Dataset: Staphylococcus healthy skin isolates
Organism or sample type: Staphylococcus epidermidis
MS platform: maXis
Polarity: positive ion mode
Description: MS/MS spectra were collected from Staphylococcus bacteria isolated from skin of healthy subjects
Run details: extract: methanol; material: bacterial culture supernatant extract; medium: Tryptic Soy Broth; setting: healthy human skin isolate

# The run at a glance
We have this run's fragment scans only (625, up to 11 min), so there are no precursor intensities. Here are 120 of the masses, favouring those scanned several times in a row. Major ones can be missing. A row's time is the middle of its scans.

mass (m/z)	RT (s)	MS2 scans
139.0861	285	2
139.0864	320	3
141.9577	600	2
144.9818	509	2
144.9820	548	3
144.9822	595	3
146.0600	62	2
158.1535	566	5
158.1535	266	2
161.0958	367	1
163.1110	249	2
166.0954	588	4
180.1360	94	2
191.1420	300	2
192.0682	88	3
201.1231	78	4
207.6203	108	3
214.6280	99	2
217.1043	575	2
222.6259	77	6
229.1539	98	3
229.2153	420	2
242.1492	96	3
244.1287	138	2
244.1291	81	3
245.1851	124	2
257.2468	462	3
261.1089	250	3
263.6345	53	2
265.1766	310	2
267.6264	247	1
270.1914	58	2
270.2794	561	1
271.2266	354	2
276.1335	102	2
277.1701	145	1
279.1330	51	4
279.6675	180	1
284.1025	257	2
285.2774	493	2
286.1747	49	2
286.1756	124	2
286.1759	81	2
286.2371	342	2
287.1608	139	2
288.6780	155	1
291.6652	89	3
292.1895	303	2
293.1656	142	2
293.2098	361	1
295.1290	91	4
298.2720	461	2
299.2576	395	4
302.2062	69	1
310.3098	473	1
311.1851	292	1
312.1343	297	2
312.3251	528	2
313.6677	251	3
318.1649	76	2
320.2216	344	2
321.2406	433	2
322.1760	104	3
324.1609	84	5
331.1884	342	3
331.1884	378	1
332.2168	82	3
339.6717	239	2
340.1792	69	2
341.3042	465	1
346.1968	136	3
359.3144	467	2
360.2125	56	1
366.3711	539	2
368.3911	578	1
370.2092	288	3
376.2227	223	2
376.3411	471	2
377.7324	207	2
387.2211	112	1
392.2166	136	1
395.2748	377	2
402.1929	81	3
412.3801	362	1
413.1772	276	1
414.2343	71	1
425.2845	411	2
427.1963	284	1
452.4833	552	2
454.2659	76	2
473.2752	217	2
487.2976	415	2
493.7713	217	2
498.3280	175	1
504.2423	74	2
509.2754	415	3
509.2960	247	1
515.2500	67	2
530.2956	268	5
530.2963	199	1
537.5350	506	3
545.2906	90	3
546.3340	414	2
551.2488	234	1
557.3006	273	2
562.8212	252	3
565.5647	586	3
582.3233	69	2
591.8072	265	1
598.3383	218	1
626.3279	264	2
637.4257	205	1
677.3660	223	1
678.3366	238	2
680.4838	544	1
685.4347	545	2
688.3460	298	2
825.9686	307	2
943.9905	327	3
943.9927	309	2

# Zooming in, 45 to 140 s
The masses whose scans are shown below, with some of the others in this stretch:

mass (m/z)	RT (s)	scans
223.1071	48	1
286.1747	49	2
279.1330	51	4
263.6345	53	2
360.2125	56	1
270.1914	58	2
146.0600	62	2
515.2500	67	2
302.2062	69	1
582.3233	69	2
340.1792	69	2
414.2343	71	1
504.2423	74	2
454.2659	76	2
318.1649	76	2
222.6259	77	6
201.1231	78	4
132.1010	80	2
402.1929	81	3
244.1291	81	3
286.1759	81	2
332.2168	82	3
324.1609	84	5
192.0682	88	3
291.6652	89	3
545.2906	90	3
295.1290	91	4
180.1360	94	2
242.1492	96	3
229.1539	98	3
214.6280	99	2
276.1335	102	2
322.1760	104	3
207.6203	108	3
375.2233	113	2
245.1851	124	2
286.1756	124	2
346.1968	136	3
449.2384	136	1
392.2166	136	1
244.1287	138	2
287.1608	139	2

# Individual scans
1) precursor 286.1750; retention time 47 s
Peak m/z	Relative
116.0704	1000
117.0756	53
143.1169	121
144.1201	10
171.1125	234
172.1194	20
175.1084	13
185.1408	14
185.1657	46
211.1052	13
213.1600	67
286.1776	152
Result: Likely formula C13H23N3O4 ([M+H]+, ion C13H24N3O4+). Confidence 0.99.
Fragment ions: 116.0704 C5H10NO2+; 143.1169 C7H15N2O+; 171.1125 C8H15N2O2+; 185.1657 C10H21N2O+; 213.1600 C11H21N2O2+ loss of C2H3NO2; 286.1776 C13H24N3O4+ (precursor)
Chance of each structure for C13H23N3O4 [M+H]+: Ala-Val-Pro, CC(N)C(=O)NC(C(=O)N1CCCC1C(=O)O)C(C)C: 0.05; CC(C)CC(N)C(=O)NCC(=O)N1CCCC1C(=O)O: 0.05; Gly-Leu-Pro, CC(C)CC(NC(=O)CN)C(=O)N1CCCC1C(=O)O: 0.04; other: 0.86

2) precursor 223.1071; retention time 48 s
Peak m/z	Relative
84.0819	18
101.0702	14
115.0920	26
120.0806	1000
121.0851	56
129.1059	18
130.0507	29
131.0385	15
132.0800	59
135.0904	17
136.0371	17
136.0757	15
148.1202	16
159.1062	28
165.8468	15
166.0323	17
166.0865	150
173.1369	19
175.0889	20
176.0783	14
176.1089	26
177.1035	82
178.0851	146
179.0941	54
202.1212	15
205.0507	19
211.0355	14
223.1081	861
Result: Likely formula C11H14N2O3 ([M+H]+, ion C11H15N2O3+). Confidence 0.85.
Fragment ions: 120.0806 C8H10N+; 132.0800 C9H10N+ loss of C2H5NO3; 166.0865 C9H12NO2+ loss of C2H3NO; 177.1035 C10H13N2O+ loss of CH2O2; 178.0851 C10H12NO2+ loss of CH3NO; 223.1081 C11H15N2O3+ (precursor)
Chance of each structure for C11H14N2O3 [M+H]+: Glycyl-phenylalanine, NCC(=O)NC(Cc1ccccc1)C(=O)O: 0.25; 2-(methylcarbamoylamino)-3-phenylpropanoic acid, CNC(=O)NC(Cc1ccccc1)C(=O)O: 0.06; other: 0.69

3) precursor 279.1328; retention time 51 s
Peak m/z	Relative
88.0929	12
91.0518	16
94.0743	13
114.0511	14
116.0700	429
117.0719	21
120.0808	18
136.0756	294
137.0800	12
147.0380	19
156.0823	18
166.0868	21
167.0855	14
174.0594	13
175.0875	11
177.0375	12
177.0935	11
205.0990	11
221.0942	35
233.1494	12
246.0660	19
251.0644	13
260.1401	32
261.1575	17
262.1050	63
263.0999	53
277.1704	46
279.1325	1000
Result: [M+H]+ of C14H18N2O4. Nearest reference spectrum tyrosyl-proline, NC(Cc1ccc(O)cc1)C(=O)N1CCCC1C(=O)O; the fit is partial, so an isomer is as likely.
Fragment ions: 91.0518 C2H7N2O2+; 116.0700 C5H10NO2+; 120.0808 C8H10N+; 136.0756 C8H10NO+; 147.0380 C4H7N2O4+; 262.1050 C14H16NO4+ loss of NH3; 279.1325 C14H19N2O4+ (precursor)

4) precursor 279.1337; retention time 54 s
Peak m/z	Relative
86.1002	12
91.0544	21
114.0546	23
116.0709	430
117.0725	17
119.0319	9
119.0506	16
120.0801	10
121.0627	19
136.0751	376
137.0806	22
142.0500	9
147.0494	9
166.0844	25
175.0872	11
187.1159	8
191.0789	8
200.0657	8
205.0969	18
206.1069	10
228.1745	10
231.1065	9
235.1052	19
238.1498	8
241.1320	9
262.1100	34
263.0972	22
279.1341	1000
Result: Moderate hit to tyrosyl-proline, NC(Cc1ccc(O)cc1)C(=O)N1CCCC1C(=O)O; C14H18N2O4 as [M+H]+. The formula is firmer than the structure.
Fragment ions: 91.0544 C7H7+; 114.0546 C5H8NO2+; 116.0709 C5H10NO2+; 119.0506 C8H7O+; 120.0801 C8H10N+; 136.0751 C8H10NO+; 262.1100 C14H16NO4+ loss of NH3; 279.1341 C14H19N2O4+ (precursor)

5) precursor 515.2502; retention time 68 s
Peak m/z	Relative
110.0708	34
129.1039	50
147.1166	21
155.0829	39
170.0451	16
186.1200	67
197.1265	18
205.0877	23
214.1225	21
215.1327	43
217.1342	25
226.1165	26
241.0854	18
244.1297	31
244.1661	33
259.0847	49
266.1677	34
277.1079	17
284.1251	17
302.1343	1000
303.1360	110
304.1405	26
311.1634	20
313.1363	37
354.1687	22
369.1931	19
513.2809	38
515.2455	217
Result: Likely formula C21H34N6O9 ([M+H]+, ion C21H35N6O9+). Confidence 0.91.
Fragment ions: 129.1039 C6H13N2O+; 302.1343 C12H20N3O6+; 515.2455 C21H35N6O9+ (precursor)
Chance of each structure for C21H34N6O9 [M+H]+: CC(C)C(NC(=O)C(N)CC(N)=O)C(=O)N1CCCC1C(=O)NCC(=O)NC(CCC(=O)O)C(=O)O (in silico): 0.13; other: 0.87

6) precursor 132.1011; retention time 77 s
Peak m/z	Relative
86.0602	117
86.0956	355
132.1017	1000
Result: Composition C6H14NO2+; not identified further. May be an in-source fragment. Confidence 1.00.
Fragment ions: 86.0602 C4H8NO+ loss of C2H6O; 86.0956 C5H12N+ loss of CH2O2; 132.1017 C6H14NO2+ (precursor)

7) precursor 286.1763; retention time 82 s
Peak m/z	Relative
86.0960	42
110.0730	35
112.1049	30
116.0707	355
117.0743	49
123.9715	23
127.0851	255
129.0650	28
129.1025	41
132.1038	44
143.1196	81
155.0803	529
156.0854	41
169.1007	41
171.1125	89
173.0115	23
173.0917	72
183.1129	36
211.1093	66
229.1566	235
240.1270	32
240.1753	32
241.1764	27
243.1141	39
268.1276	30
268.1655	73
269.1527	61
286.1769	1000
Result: Likely formula C13H23N3O4 ([M+H]+, ion C13H24N3O4+). Confidence 0.95.
Fragment ions: 86.0960 C5H12N+; 116.0707 C5H10NO2+; 127.0851 C6H11N2O+; 129.0650 C5H9N2O2+; 129.1025 C6H13N2O+; 155.0803 C7H11N2O2+; 171.1125 C8H15N2O2+; 173.0917 C7H13N2O3+; 183.1129 C9H15N2O2+; 211.1093 C10H15N2O3+ loss of C3H9NO; 229.1566 C11H21N2O3+ loss of C2H3NO; 268.1655 C13H22N3O3+ loss of H2O; 286.1769 C13H24N3O4+ (precursor)
Chance of each structure for C13H23N3O4 [M+H]+: Gly-Pro-Ile, CCC(C)C(NC(=O)C1CCCN1C(=O)CN)C(=O)O: 0.20; Gly-Pro-Leu, CC(C)CC(NC(=O)C1CCCN1C(=O)CN)C(=O)O: 0.17; other: 0.63

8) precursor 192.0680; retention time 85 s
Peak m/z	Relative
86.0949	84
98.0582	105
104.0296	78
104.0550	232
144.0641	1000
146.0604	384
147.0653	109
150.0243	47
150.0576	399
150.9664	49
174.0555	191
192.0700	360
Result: Level 2: N-acetyl-dl-methionine | C7H13NO3S | [M+H]+ | CSCCC(N=C(C)O)C(=O)O.
Fragment ions: 98.0582 C5H8NO+ loss of C2H6O2S; 144.0641 C6H10NO3+ loss of CH4S; 150.0576 C5H12NO2S+ loss of C2H2O; 192.0700 C7H14NO3S+ (precursor)

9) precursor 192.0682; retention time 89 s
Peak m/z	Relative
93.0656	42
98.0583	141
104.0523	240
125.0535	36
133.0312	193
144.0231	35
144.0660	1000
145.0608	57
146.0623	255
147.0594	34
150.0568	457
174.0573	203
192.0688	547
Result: [M+H]+ of N-acetyl-dl-methionine (C7H13NO3S); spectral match. CSCCC(N=C(C)O)C(=O)O The isomer CCCC(=O)NC(CS)C(=O)O fits about as well.
Fragment ions: 98.0583 C5H8NO+ loss of C2H6O2S; 104.0523 C4H10NS+ loss of C3H4O3; 133.0312 C5H9O2S+ loss of C2H5NO; 144.0660 C6H10NO3+ loss of CH4S; 146.0623 C6H12NOS+ loss of CH2O2; 150.0568 C5H12NO2S+ loss of C2H2O; 174.0573 C7H12NO2S+ loss of H2O; 192.0688 C7H14NO3S+ (precursor)

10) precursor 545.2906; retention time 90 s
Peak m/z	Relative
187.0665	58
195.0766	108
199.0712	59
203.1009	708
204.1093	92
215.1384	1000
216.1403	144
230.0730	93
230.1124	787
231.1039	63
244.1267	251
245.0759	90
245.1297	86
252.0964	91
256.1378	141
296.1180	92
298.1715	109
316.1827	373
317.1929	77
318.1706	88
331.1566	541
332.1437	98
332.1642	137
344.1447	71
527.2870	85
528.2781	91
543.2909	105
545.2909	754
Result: Likely formula C23H40N6O9 ([M+H]+, ion C23H41N6O9+). Confidence 0.94.
Fragment ions: 195.0766 C9H11N2O3+; 204.1093 C6H14N5O3+; 215.1384 C10H19N2O3+; 230.1124 C9H16N3O4+; 298.1715 C9H24N5O6+; 318.1706 C18H24NO4+; 331.1566 C8H23N6O8+; 332.1642 C10H26N3O9+; 527.2870 C23H39N6O8+ loss of H2O; 545.2909 C23H41N6O9+ (precursor)
Chance of each structure for C23H40N6O9 [M+H]+: CC(C)C(NC(=O)C1CCCN1C(=O)C(NC(=O)C(CCC(N)=O)NC(=O)C(N)C(C)O)C(C)O)C(=O)O (in silico): 0.11; CCC(C)C(N)C(=O)NC(C(=O)NC(C(=O)NC(CC(N)=O)C(=O)N1CCCC1C(=O)O)C(C)O)C(C)O: 0.09; other: 0.80

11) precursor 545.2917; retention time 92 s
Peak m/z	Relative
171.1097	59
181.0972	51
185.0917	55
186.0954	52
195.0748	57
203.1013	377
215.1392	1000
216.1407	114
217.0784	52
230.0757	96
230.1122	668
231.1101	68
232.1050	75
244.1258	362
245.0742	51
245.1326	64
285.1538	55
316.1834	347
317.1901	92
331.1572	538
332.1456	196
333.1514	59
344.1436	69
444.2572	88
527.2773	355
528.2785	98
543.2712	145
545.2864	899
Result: Likely formula C23H40N6O9 ([M+H]+, ion C23H41N6O9+). Confidence 0.96.
Fragment ions: 181.0972 C9H13N2O2+; 185.0917 C8H13N2O3+; 215.1392 C10H19N2O3+; 230.0757 C8H12N3O5+; 230.1122 C9H16N3O4+; 244.1258 C5H18N5O6+; 317.1901 C12H25N6O4+; 332.1456 C13H22N3O7+; 527.2773 C23H39N6O8+ loss of H2O; 545.2864 C23H41N6O9+ (precursor)
Chance of each structure for C23H40N6O9 [M+H]+: CC(C)C(NC(=O)C1CCCN1C(=O)C(NC(=O)C(CCC(N)=O)NC(=O)C(N)C(C)O)C(C)O)C(=O)O (in silico): 0.11; CCC(C)C(N)C(=O)NC(C(=O)NC(C(=O)NC(CC(N)=O)C(=O)N1CCCC1C(=O)O)C(C)O)C(C)O: 0.09; other: 0.80

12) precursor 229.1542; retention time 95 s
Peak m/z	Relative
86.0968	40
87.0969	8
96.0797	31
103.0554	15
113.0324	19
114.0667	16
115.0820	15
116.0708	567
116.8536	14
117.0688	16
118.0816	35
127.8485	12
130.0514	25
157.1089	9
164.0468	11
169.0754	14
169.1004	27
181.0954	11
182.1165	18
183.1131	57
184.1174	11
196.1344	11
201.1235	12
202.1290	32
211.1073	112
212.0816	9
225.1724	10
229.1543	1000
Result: Likely formula C11H20N2O3 ([M+H]+, ion C11H21N2O3+). Confidence 0.91.
Fragment ions: 86.0968 C5H12N+; 96.0797 C6H10N+; 116.0708 C5H10NO2+; 130.0514 C5H8NO3+ loss of C6H13N; 183.1131 C9H15N2O2+ loss of C2H6O; 229.1543 C11H21N2O3+ (precursor)

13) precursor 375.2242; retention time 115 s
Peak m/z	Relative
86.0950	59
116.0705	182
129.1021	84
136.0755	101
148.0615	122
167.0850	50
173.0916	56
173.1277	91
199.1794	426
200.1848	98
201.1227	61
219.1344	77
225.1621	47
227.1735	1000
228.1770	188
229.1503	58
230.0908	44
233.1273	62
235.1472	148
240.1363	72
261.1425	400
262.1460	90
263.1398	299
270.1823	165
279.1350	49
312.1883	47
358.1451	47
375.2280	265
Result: Likely formula C16H30N4O6 ([M+H]+, ion C16H31N4O6+). Confidence 0.92.
Fragment ions: 86.0950 C5H12N+; 116.0705 C5H10NO2+; 129.1021 C6H13N2O+; 136.0755 C8H10NO+; 148.0615 C5H10NO4+; 167.0850 C13H11+; 173.0916 C7H13N2O3+; 173.1277 C8H17N2O2+; 199.1794 C11H23N2O+; 201.1227 C9H17N2O3+; 219.1344 C9H19N2O4+; 225.1621 C12H21N2O2+; 227.1735 C12H23N2O2+; 233.1273 C13H17N2O2+; 261.1425 C11H21N2O5+; 263.1398 C14H19N2O3+; 270.1823 C13H24N3O3+; 279.1350 C14H19N2O4+; 312.1883 C15H26N3O4+ loss of CH5NO2

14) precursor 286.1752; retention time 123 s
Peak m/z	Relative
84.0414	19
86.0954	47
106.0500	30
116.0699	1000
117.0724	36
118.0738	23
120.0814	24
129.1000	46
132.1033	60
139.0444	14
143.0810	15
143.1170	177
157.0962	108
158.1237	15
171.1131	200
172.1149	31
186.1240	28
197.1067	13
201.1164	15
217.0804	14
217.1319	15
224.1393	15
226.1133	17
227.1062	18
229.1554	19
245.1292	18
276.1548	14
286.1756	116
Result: Likely formula C13H23N3O4 ([M+H]+, ion C13H24N3O4+). Confidence 0.94.
Fragment ions: 86.0954 C5H12N+; 116.0699 C5H10NO2+; 132.1033 C6H14NO2+; 143.1170 C7H15N2O+; 157.0962 C7H13N2O2+; 171.1131 C8H15N2O2+; 286.1756 C13H24N3O4+ (precursor)
Chance of each structure for C13H23N3O4 [M+H]+: Ala-Val-Pro, CC(N)C(=O)NC(C(=O)N1CCCC1C(=O)O)C(C)C: 0.05; CC(C)CC(N)C(=O)NCC(=O)N1CCCC1C(=O)O: 0.05; Gly-Leu-Pro, CC(C)CC(NC(=O)CN)C(=O)N1CCCC1C(=O)O: 0.04; other: 0.86

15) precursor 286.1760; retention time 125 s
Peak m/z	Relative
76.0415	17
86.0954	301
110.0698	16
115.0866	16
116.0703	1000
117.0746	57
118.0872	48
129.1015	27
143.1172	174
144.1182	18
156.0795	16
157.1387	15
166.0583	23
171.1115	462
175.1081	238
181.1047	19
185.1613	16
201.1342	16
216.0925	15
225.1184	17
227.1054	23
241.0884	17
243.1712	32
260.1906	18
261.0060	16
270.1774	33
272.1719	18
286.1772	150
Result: Likely formula C13H23N3O4 ([M+H]+, ion C13H24N3O4+). Confidence 0.94.
Fragment ions: 86.0954 C5H12N+; 116.0703 C5H10NO2+; 118.0872 C5H12NO2+; 143.1172 C7H15N2O+; 171.1115 C8H15N2O2+; 175.1081 C7H15N2O3+; 286.1772 C13H24N3O4+ (precursor)
Chance of each structure for C13H23N3O4 [M+H]+: Gly-Leu-Pro, CC(C)CC(NC(=O)CN)C(=O)N1CCCC1C(=O)O: 0.26; Gly-Ile-Pro, CCC(C)C(NC(=O)CN)C(=O)N1CCCC1C(=O)O: 0.11; CC(C)CC(N)C(=O)NCC(=O)N1CCCC1C(=O)O: 0.05; other: 0.58

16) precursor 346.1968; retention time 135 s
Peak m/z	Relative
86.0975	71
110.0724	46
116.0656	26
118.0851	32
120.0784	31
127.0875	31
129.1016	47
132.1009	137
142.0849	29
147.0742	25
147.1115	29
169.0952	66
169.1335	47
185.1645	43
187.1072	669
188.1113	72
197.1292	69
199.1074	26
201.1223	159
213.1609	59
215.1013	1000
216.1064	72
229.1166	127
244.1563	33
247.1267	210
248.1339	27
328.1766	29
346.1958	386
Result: Likely formula C15H27N3O6 ([M+H]+, ion C15H28N3O6+). Confidence 0.94. Class: Polypeptides.
Fragment ions: 86.0975 C5H12N+; 129.1016 C6H13N2O+; 132.1009 C6H14NO2+; 169.0952 C8H13N2O2+; 169.1335 C9H17N2O+; 185.1645 C10H21N2O+; 187.1072 C8H15N2O3+; 197.1292 C10H17N2O2+; 201.1223 C9H17N2O3+; 213.1609 C11H21N2O2+; 215.1013 C9H15N2O4+; 229.1166 C10H17N2O4+; 247.1267 C10H19N2O5+ loss of C5H9NO; 346.1958 C15H28N3O6+ (precursor)

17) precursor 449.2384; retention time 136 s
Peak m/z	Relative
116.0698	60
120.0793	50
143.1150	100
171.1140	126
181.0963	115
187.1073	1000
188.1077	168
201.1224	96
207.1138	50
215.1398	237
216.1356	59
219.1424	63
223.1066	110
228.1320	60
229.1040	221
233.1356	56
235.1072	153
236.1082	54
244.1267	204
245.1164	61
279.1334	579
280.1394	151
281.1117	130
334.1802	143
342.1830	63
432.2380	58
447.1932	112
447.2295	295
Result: Likely formula C22H32N4O6 ([M+H]+, ion C22H33N4O6+). Confidence 0.93.
Fragment ions: 116.0698 C5H10NO2+; 120.0793 C8H10N+; 171.1140 C8H15N2O2+; 181.0963 C9H13N2O2+; 187.1073 C8H15N2O3+; 201.1224 C9H17N2O3+; 207.1138 C11H15N2O2+; 215.1398 C10H19N2O3+; 219.1424 C8H19N4O3+; 223.1066 C11H15N2O3+; 228.1320 C10H18N3O3+; 229.1040 C11H17O5+; 233.1356 C11H21O5+; 235.1072 C12H15N2O3+; 244.1267 C10H18N3O4+; 245.1164 C15H17O3+; 279.1334 C14H19N2O4+; 281.1117 C13H17N2O5+; 342.1830 C19H24N3O3+

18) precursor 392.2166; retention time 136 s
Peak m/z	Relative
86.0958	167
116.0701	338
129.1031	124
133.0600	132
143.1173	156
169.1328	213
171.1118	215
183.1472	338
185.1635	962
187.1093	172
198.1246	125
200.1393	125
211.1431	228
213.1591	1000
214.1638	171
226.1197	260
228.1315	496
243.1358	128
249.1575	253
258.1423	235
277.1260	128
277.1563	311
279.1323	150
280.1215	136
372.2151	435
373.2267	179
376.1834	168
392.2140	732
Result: Likely formula C20H29N3O5 ([M+H]+, ion C20H30N3O5+). Confidence 0.93.
Fragment ions: 86.0958 C5H12N+; 116.0701 C5H10NO2+; 129.1031 C6H13N2O+; 133.0600 C4H9N2O3+; 143.1173 C7H15N2O+; 169.1328 C9H17N2O+; 171.1118 C8H15N2O2+; 183.1472 C10H19N2O+; 185.1635 C10H21N2O+; 198.1246 C9H16N3O2+; 200.1393 C9H18N3O2+; 211.1431 C11H19N2O2+; 213.1591 C11H21N2O2+; 228.1315 C10H18N3O3+; 249.1575 C14H21N2O2+; 258.1423 C11H20N3O4+; 277.1563 C15H21N2O3+; 279.1323 C14H19N2O4+; 376.1834 C19H26N3O5+ loss of CH4; 392.2140 C20H30N3O5+ (precursor)

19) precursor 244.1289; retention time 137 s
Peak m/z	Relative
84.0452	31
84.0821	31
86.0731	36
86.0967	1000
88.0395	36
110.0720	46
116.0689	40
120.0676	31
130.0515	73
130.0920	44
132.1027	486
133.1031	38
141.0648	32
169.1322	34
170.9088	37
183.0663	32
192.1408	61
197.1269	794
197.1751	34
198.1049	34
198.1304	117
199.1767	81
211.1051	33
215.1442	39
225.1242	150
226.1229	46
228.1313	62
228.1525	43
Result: Composition C10H18N3O4+; not identified further. Confidence 0.98.
Fragment ions: 86.0967 C5H12N+; 110.0720 C5H8N3+; 116.0689 C5H10NO2+; 130.0515 C5H8NO3+; 132.1027 C6H14NO2+

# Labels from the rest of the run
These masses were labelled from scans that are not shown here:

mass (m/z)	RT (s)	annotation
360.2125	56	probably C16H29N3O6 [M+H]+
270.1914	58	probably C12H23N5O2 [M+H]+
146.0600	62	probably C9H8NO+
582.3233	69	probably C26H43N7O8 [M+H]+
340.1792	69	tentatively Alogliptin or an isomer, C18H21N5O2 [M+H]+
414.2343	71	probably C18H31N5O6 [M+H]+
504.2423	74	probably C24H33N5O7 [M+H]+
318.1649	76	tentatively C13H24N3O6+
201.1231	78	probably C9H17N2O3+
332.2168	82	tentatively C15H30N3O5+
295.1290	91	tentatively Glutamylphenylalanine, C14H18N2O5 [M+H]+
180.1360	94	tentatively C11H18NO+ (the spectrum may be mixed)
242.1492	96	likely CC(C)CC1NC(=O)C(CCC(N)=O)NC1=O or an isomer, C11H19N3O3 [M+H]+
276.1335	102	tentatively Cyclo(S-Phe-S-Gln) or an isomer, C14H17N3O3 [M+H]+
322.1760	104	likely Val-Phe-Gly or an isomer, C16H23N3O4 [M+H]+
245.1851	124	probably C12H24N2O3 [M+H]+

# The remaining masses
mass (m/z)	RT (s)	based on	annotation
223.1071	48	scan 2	probably C11H14N2O3 [M+H]+
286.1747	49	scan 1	probably C13H23N3O4 [M+H]+
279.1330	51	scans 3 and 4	tentatively tyrosyl-proline or an isomer, C14H18N2O4 [M+H]+
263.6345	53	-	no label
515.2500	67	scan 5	probably C21H34N6O9 [M+H]+
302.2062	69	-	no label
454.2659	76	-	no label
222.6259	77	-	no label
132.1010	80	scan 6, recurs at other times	C6H14NO2+ (perhaps background, or a peak's tail)
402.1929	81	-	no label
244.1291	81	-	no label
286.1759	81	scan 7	probably C13H23N3O4 [M+H]+
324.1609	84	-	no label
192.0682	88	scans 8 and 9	putatively N-acetyl-dl-methionine, C7H13NO3S [M+H]+
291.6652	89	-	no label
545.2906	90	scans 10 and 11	probably C23H40N6O9 [M+H]+
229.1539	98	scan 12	probably C11H20N2O3 [M+H]+
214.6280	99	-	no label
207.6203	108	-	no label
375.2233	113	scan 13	probably C16H30N4O6 [M+H]+
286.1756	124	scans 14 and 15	probably C13H23N3O4 [M+H]+
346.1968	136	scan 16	probably C15H27N3O6 [M+H]+
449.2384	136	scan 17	probably C22H32N4O6 [M+H]+
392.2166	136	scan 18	probably C20H29N3O5 [M+H]+
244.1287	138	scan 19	C10H18N3O4+
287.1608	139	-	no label